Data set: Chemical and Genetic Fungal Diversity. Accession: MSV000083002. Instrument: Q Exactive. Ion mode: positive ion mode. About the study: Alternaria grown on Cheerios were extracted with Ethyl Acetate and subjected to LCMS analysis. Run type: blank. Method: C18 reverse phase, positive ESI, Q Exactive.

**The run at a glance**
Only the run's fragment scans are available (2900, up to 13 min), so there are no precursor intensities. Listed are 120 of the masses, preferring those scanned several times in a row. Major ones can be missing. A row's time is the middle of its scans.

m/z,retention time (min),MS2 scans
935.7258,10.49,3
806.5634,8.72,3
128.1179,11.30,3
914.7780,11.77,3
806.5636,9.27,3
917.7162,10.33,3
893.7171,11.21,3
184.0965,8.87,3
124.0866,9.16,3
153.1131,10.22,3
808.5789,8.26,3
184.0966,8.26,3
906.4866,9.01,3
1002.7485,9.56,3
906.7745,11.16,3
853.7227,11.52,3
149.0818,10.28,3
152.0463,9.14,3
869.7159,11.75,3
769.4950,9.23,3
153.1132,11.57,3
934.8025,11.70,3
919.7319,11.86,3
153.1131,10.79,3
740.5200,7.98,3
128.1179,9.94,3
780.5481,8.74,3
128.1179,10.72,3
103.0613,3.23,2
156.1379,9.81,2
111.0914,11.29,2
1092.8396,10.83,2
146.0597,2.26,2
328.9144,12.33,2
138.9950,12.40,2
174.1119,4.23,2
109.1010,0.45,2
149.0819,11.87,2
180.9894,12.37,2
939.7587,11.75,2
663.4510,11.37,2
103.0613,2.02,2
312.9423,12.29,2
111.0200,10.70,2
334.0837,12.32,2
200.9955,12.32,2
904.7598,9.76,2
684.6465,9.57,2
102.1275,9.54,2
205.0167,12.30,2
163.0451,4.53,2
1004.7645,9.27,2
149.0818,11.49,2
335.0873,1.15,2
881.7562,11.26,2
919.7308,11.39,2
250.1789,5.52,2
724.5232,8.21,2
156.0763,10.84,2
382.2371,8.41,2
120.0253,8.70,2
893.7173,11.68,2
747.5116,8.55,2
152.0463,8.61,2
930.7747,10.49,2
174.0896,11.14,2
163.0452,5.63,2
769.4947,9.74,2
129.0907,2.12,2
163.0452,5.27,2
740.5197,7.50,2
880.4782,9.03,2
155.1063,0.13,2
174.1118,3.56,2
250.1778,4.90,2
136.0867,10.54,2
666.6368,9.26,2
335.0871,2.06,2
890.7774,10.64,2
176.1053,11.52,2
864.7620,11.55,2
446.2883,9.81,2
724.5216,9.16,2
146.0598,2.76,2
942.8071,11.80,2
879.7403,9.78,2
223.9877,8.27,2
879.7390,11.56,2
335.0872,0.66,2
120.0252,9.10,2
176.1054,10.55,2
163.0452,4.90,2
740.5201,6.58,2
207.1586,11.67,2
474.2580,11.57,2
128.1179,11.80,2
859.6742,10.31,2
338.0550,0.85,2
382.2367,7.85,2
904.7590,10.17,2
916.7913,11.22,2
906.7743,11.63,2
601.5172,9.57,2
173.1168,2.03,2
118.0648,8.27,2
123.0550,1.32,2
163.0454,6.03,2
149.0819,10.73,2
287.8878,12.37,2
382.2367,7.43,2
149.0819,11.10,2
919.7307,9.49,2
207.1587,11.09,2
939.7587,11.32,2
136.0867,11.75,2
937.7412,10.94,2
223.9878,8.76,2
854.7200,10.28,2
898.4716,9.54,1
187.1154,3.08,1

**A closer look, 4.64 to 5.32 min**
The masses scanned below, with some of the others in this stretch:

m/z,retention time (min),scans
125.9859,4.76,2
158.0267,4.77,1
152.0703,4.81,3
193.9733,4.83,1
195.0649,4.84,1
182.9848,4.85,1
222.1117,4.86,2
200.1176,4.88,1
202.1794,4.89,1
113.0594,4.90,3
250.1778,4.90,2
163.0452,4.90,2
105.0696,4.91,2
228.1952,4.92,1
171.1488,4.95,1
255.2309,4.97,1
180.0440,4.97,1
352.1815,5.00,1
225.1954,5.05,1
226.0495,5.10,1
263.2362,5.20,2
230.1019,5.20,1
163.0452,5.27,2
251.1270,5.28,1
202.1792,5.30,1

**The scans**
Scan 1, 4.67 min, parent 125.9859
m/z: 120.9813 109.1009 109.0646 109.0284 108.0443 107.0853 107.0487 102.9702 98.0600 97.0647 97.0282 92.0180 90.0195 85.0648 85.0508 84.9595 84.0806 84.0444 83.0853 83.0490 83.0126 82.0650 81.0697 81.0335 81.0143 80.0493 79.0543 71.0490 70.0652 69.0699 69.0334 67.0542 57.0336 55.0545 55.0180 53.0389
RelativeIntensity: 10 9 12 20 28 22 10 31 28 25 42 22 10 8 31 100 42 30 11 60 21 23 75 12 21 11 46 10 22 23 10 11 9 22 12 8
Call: Unknown.

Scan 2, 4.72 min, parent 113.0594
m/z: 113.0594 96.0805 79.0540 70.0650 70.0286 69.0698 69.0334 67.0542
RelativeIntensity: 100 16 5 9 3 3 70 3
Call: Small ions: 79.0540 C6H7+, 69.0334 C4H5O+.

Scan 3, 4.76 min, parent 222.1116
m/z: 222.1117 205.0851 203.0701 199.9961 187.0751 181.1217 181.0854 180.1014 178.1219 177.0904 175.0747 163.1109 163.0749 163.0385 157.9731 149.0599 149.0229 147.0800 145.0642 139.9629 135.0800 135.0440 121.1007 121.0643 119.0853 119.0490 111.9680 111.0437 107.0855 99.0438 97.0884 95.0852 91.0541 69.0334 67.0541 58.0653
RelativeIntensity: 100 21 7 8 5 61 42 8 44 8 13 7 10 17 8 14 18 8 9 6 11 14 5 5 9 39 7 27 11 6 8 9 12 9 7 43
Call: Composition C12H16NO3+; not identified further.
Peak assignments:
- m/z 222.1117 C12H16NO3+ (precursor)
- m/z 205.0851 C12H13O3+ (loss of NH3)
- m/z 187.0751 C12H11O2+ (loss of H2O + NH3)
- m/z 181.0854 C10H13O3+ (loss of C2H3N)
- m/z 180.1014 C10H14NO2+ (loss of C2H2O)
- m/z 178.1219 C11H16NO+ (loss of CO2)
- m/z 177.0904 C11H13O2+ (loss of CH3NO)
- m/z 175.0747 C11H11O2+ (loss of CH5NO)
- m/z 163.1109 C11H15O+ (loss of CHNO2)
- m/z 163.0749 C10H11O2+ (loss of C2H5NO)
- m/z 163.0385 C9H7O3+ (loss of C3H9N)
- m/z 149.0599 C9H9O2+ (loss of C3H7NO)
- m/z 149.0229 C8H5O3+ (loss of C4H11N)
- m/z 147.0800 C10H11O+ (loss of C2H5NO2)
- m/z 145.0642 C10H9O+ (loss of C2H7NO2)
- m/z 135.0800 C9H11O+ (loss of C3H5NO2)
- m/z 135.0440 C8H7O2+ (loss of C4H9NO)
- m/z 121.1007 C9H13+
- m/z 121.0643 C8H9O+
- m/z 119.0853 C9H11+
- m/z 119.0490 C8H7O+
- m/z 111.0437 C6H7O2+
- m/z 107.0855 C8H11+
- m/z 99.0438 C5H7O2+
- m/z 95.0852 C7H11+
- m/z 91.0541 C7H7+
- m/z 69.0334 C4H5O+
- m/z 67.0541 C5H7+
- m/z 58.0653 C3H8N+

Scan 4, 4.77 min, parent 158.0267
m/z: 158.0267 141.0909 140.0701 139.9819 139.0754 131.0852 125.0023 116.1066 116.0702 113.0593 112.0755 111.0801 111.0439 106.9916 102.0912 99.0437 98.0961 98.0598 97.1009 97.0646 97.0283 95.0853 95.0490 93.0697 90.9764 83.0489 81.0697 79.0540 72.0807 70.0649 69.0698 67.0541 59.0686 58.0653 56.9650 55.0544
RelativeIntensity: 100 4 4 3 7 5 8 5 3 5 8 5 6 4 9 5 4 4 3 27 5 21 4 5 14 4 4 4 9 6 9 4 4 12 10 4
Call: Best ion formula, uncertain: C6H8NO2S+. The call may need more than this one scan.

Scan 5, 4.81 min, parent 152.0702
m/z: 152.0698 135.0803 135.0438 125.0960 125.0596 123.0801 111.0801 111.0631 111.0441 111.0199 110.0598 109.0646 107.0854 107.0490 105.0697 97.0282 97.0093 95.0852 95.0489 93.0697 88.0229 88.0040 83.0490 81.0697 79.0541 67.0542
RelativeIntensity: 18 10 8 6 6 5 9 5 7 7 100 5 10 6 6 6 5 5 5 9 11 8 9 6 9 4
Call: Likely formula C8H9NO2 ([M+H]+, ion C8H10NO2+).
Ranked candidates for C8H9NO2 [M+H]+:
- Acetaminophen, CC(=O)Nc1ccc(O)cc1: 31%
- 3-Acetamidophenol, CC(=O)Nc1cccc(O)c1: 8%
- other: 61%
Peak assignments:
- m/z 152.0698 C8H10NO2+ (precursor)
- m/z 135.0438 C8H7O2+ (loss of NH3)
- m/z 125.0596 C7H9O2+ (loss of HCN)
- m/z 111.0441 C6H7O2+ (loss of C2H3N)
- m/z 110.0598 C6H8NO+ (loss of C2H2O)
- m/z 109.0646 C7H9O+ (loss of HNCO)
- m/z 107.0490 C7H7O+ (loss of CH3NO)
- m/z 97.0282 C5H5O2+ (loss of C3H5N)
- m/z 95.0489 C6H7O+ (loss of C2H3NO)
- m/z 93.0697 C7H9+ (loss of CHNO2)
- m/z 83.0490 C5H7O+ (loss of C3H3NO)
- m/z 81.0697 C6H9+ (loss of C2HNO2)
- m/z 79.0541 C6H7+ (loss of C2H3NO2)
- m/z 67.0542 C5H7+ (loss of C3H3NO2)

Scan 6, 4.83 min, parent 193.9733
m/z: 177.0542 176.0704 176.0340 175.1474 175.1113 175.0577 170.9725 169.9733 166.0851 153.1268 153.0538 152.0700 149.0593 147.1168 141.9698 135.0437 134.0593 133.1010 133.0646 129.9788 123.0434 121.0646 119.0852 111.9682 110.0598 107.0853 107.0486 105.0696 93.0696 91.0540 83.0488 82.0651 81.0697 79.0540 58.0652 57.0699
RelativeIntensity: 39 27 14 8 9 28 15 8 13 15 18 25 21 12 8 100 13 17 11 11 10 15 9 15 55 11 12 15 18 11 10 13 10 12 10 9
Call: Unknown.

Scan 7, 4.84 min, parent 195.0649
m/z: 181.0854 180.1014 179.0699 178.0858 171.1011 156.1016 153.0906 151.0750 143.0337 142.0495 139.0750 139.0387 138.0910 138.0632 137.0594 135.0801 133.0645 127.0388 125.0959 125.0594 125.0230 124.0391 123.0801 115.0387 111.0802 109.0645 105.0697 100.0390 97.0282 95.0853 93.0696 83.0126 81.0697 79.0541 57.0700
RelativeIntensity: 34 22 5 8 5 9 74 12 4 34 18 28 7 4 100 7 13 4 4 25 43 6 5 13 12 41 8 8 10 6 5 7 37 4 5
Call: Likely formula C10H10O4 ([M+H]+, ion C10H11O4+).
Peak assignments:
- m/z 151.0750 C9H11O2+ (loss of CO2)
- m/z 143.0337 C6H7O4+ (loss of C4H4)
- m/z 139.0750 C8H11O2+ (loss of C2O2)
- m/z 139.0387 C7H7O3+ (loss of C3H4O)
- m/z 137.0594 C8H9O2+ (loss of C2H2O2)
- m/z 133.0645 C9H9O+ (loss of CH2O3)
- m/z 127.0388 C6H7O3+ (loss of C4H4O)
- m/z 125.0594 C7H9O2+ (loss of C3H2O2)
- m/z 125.0230 C6H5O3+ (loss of C4H6O)
- m/z 123.0801 C8H11O+ (loss of C2O3)
- m/z 115.0387 C5H7O3+ (loss of C5H4O)
- m/z 111.0802 C7H11O+ (loss of C3O3)
- m/z 109.0645 C7H9O+ (loss of C3H2O3)
- m/z 105.0697 C8H9+ (loss of C2H2O4)
- m/z 97.0282 C5H5O2+ (loss of C5H6O2)
- m/z 95.0853 C7H11+ (loss of C3O4)
- m/z 93.0696 C7H9+
- m/z 83.0126 C4H3O2+
- m/z 81.0697 C6H9+
- m/z 79.0541 C6H7+

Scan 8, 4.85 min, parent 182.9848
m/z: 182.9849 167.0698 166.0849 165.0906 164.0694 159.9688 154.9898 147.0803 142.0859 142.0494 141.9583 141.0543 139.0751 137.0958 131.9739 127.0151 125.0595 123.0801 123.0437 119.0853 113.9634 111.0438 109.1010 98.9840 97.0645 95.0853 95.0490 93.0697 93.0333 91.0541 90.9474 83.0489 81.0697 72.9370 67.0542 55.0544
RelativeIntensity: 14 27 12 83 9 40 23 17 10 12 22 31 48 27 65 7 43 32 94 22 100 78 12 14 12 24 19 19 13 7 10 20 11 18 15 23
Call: Probably not a sample metabolite as such: iron adduct ion, FeC5H7N2O2+. This scan alone may not settle the call.

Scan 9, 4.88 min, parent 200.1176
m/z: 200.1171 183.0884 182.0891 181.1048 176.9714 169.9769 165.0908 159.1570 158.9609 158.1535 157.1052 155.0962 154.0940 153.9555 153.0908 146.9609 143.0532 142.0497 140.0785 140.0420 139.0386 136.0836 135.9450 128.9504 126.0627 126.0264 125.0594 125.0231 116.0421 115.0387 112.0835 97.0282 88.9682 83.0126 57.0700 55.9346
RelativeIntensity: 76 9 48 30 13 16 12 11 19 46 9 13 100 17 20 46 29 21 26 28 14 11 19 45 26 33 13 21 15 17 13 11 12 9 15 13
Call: Small ions: 57.0700 C4H9+.

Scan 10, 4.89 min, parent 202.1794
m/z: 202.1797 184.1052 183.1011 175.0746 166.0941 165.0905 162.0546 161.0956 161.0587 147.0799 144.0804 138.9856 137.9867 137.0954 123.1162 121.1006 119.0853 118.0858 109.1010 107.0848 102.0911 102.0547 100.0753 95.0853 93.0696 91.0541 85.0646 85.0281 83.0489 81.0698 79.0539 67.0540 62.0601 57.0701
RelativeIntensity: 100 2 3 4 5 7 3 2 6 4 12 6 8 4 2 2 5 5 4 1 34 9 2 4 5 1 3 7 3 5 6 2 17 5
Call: Likely formula C11H23NO2 ([M+H]+, ion C11H24NO2+).
Ranked candidates for C11H23NO2 [M+H]+:
- 4-Hydroxy-1-(2-hydroxyethyl)-2,2,6,6-tetramethylpiperidine, CC1(C)CC(O)CC(C)(C)N1CCO: 14%
- other: 86%
Peak assignments:
- m/z 202.1797 C11H24NO2+ (precursor)
- m/z 123.1162 C9H15+
- m/z 121.1006 C9H13+
- m/z 118.0858 C5H12NO2+ (loss of C6H12)
- m/z 109.1010 C8H13+
- m/z 107.0848 C8H11+
- m/z 102.0911 C5H12NO+
- m/z 102.0547 C4H8NO2+
- m/z 100.0753 C5H10NO+
- m/z 95.0853 C7H11+
- m/z 93.0696 C7H9+
- m/z 91.0541 C7H7+
- m/z 85.0646 C5H9O+
- m/z 85.0281 C4H5O2+
- m/z 83.0489 C5H7O+
- m/z 81.0698 C6H9+
- m/z 79.0539 C6H7+
- m/z 67.0540 C5H7+
- m/z 62.0601 C2H8NO+
- m/z 57.0701 C4H9+

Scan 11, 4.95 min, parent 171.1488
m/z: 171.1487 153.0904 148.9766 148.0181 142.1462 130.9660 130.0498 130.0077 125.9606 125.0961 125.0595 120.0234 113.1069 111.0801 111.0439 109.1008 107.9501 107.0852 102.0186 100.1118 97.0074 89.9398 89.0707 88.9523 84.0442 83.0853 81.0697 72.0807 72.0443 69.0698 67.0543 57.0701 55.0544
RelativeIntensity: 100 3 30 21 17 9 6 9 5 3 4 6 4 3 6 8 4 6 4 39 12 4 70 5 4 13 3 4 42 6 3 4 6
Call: Likely formula C9H18N2O ([M+H]+, ion C9H19N2O+).
Peak assignments:
- m/z 171.1487 C9H19N2O+ (precursor)
- m/z 125.0961 C8H13O+ (loss of CH6N2)
- m/z 113.1069 C6H13N2+ (loss of C3H6O)
- m/z 111.0801 C7H11O+ (loss of C2H8N2)
- m/z 109.1008 C8H13+ (loss of CH6N2O)
- m/z 107.0852 C8H11+
- m/z 100.1118 C6H14N+ (loss of C3H5NO)
- m/z 89.0707 C3H9N2O+ (loss of C6H10)
- m/z 84.0442 C4H6NO+ (loss of C5H13N)
- m/z 83.0853 C6H11+ (loss of C3H8N2O)
- m/z 81.0697 C6H9+ (loss of C3H10N2O)
- m/z 72.0807 C4H10N+ (loss of C5H9NO)
- m/z 72.0443 C3H6NO+ (loss of C6H13N)
- m/z 69.0698 C5H9+
- m/z 67.0543 C5H7+
- m/z 57.0701 C4H9+
- m/z 55.0544 C4H7+

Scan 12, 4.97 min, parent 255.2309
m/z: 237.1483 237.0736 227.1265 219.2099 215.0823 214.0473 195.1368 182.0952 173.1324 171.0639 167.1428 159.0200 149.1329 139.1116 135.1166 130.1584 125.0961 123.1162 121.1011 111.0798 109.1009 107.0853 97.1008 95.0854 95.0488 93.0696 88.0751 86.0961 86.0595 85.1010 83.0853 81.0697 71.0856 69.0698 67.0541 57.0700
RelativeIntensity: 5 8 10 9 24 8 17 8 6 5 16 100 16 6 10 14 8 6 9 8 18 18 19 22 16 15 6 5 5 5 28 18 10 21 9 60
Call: Composition C16H31O2+; not identified further. Class: Fatty Acyls.
Peak assignments:
- m/z 219.2099 C16H27+ (loss of 2 H2O)
- m/z 167.1428 C11H19O+ (loss of C5H12O)
- m/z 139.1116 C9H15O+
- m/z 135.1166 C10H15+
- m/z 125.0961 C8H13O+
- m/z 123.1162 C9H15+
- m/z 121.1011 C9H13+
- m/z 111.0798 C7H11O+
- m/z 109.1009 C8H13+
- m/z 107.0853 C8H11+
- m/z 97.1008 C7H13+
- m/z 95.0854 C7H11+
- m/z 95.0488 C6H7O+
- m/z 93.0696 C7H9+
- m/z 85.1010 C6H13+
- m/z 83.0853 C6H11+
- m/z 81.0697 C6H9+
- m/z 71.0856 C5H11+
- m/z 69.0698 C5H9+
- m/z 67.0541 C5H7+
- m/z 57.0700 C4H9+

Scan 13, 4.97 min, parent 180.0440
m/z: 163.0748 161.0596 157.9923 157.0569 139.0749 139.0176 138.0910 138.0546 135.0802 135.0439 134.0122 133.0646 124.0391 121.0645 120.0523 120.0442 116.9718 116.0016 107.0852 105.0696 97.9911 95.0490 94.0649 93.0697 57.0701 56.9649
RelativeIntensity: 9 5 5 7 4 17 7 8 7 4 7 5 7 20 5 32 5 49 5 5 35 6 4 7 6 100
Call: Probably not a sample metabolite as such: calcium adduct ion, CaC6H10N3O+. This scan alone may not settle the call.

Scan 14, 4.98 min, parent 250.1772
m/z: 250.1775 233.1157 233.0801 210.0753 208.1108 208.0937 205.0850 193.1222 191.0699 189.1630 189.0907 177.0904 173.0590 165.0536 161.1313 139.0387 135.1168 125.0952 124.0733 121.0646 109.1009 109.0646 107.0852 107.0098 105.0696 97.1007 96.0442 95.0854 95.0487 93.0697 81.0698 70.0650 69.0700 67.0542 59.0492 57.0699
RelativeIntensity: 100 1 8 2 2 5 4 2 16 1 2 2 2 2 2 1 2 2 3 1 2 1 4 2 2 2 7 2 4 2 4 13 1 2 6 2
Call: Composition C13H25NNaO2+; not identified further. This ion alone may not settle the call.
Peak assignments:
- m/z 250.1775 C13H25NNaO2+ (precursor)
- m/z 161.1313 C12H17+
- m/z 135.1168 C10H15+
- m/z 125.0952 C8H13O+
- m/z 124.0733 C5H11NNaO+
- m/z 121.0646 C8H9O+
- m/z 109.1009 C8H13+
- m/z 109.0646 C7H9O+
- m/z 107.0852 C8H11+
- m/z 107.0098 C4H4NaO2+
- m/z 105.0696 C8H9+
- m/z 97.1007 C7H13+
- m/z 96.0442 C5H6NO+
- m/z 95.0854 C7H11+
- m/z 95.0487 C6H7O+
- m/z 93.0697 C7H9+
- m/z 81.0698 C6H9+
- m/z 70.0650 C4H8N+
- m/z 69.0700 C5H9+
- m/z 67.0542 C5H7+
- m/z 59.0492 C3H7O+
- m/z 57.0699 C4H9+

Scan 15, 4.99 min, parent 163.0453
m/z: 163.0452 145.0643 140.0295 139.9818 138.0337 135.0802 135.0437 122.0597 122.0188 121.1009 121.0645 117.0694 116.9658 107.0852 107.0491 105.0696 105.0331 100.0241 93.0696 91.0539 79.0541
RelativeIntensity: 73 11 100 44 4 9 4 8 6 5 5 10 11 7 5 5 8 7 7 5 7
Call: Small ions: 117.0694 C9H9+.

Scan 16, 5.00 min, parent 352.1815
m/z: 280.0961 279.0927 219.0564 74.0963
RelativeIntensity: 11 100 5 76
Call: Small ions: 74.0963 C4H12N+. Tentative formulas, best first: C23H27ClN+ 0.18.

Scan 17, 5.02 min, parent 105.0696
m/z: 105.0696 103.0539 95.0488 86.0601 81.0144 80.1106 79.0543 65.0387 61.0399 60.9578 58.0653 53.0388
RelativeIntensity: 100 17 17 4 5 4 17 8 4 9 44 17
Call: Composition C8H9+; not identified further.

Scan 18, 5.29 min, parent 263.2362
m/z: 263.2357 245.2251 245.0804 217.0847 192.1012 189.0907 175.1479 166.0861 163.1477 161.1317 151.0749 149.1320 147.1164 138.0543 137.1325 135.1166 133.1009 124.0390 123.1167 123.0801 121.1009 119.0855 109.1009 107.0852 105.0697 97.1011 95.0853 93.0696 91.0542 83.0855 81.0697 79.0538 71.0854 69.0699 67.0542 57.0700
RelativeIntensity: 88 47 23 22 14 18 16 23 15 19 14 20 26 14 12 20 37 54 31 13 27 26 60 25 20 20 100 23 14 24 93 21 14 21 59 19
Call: Composition C18H31O+; not identified further. Class: Fatty Acyls.
Peak assignments:
- m/z 263.2357 C18H31O+ (precursor)
- m/z 245.2251 C18H29+ (loss of H2O)
- m/z 175.1479 C13H19+ (loss of C5H12O)
- m/z 163.1477 C12H19+
- m/z 161.1317 C12H17+
- m/z 149.1320 C11H17+
- m/z 147.1164 C11H15+
- m/z 137.1325 C10H17+
- m/z 135.1166 C10H15+
- m/z 133.1009 C10H13+
- m/z 123.1167 C9H15+
- m/z 123.0801 C8H11O+
- m/z 121.1009 C9H13+
- m/z 119.0855 C9H11+
- m/z 109.1009 C8H13+
- m/z 107.0852 C8H11+
- m/z 105.0697 C8H9+
- m/z 97.1011 C7H13+
- m/z 95.0853 C7H11+
- m/z 93.0696 C7H9+
- m/z 91.0542 C7H7+
- m/z 83.0855 C6H11+
- m/z 81.0697 C6H9+
- m/z 79.0538 C6H7+
- m/z 71.0854 C5H11+
- m/z 69.0699 C5H9+
- m/z 67.0542 C5H7+
- m/z 57.0700 C4H9+

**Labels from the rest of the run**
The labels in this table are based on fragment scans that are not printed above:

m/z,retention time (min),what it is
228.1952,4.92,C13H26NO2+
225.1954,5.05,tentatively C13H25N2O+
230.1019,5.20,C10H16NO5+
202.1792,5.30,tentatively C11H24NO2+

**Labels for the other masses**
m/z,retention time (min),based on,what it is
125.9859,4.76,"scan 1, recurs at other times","no label (perhaps background, or a peak's tail)"
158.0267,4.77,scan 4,tentatively C6H8NO2S+
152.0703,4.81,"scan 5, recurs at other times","probably C8H9NO2 [M+H]+ (perhaps background, or a peak's tail)"
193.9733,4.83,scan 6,no label
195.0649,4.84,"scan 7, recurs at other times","probably C10H10O4 [M+H]+ (perhaps background, or a peak's tail)"
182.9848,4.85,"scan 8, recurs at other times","probably an iron adduct ion (perhaps background, or a peak's tail)"
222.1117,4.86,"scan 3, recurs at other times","C12H16NO3+ (perhaps background, or a peak's tail)"
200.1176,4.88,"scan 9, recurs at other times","no label (perhaps background, or a peak's tail)"
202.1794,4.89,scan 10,probably C11H23NO2 [M+H]+
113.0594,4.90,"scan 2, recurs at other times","no label (perhaps background, or a peak's tail)"
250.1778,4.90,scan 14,probably C13H25NNaO2+
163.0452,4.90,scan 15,no label
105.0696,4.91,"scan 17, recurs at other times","probably C8H9+ (perhaps background, or a peak's tail)"
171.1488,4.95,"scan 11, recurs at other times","probably C9H18N2O [M+H]+ (perhaps background, or a peak's tail)"
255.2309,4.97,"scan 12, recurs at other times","C16H31O2+ (perhaps background, or a peak's tail)"
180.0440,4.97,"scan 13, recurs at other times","probably a calcium adduct ion (perhaps background, or a peak's tail)"
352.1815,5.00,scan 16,no label
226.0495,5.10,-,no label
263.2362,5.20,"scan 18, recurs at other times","C18H31O+ (perhaps background, or a peak's tail)"
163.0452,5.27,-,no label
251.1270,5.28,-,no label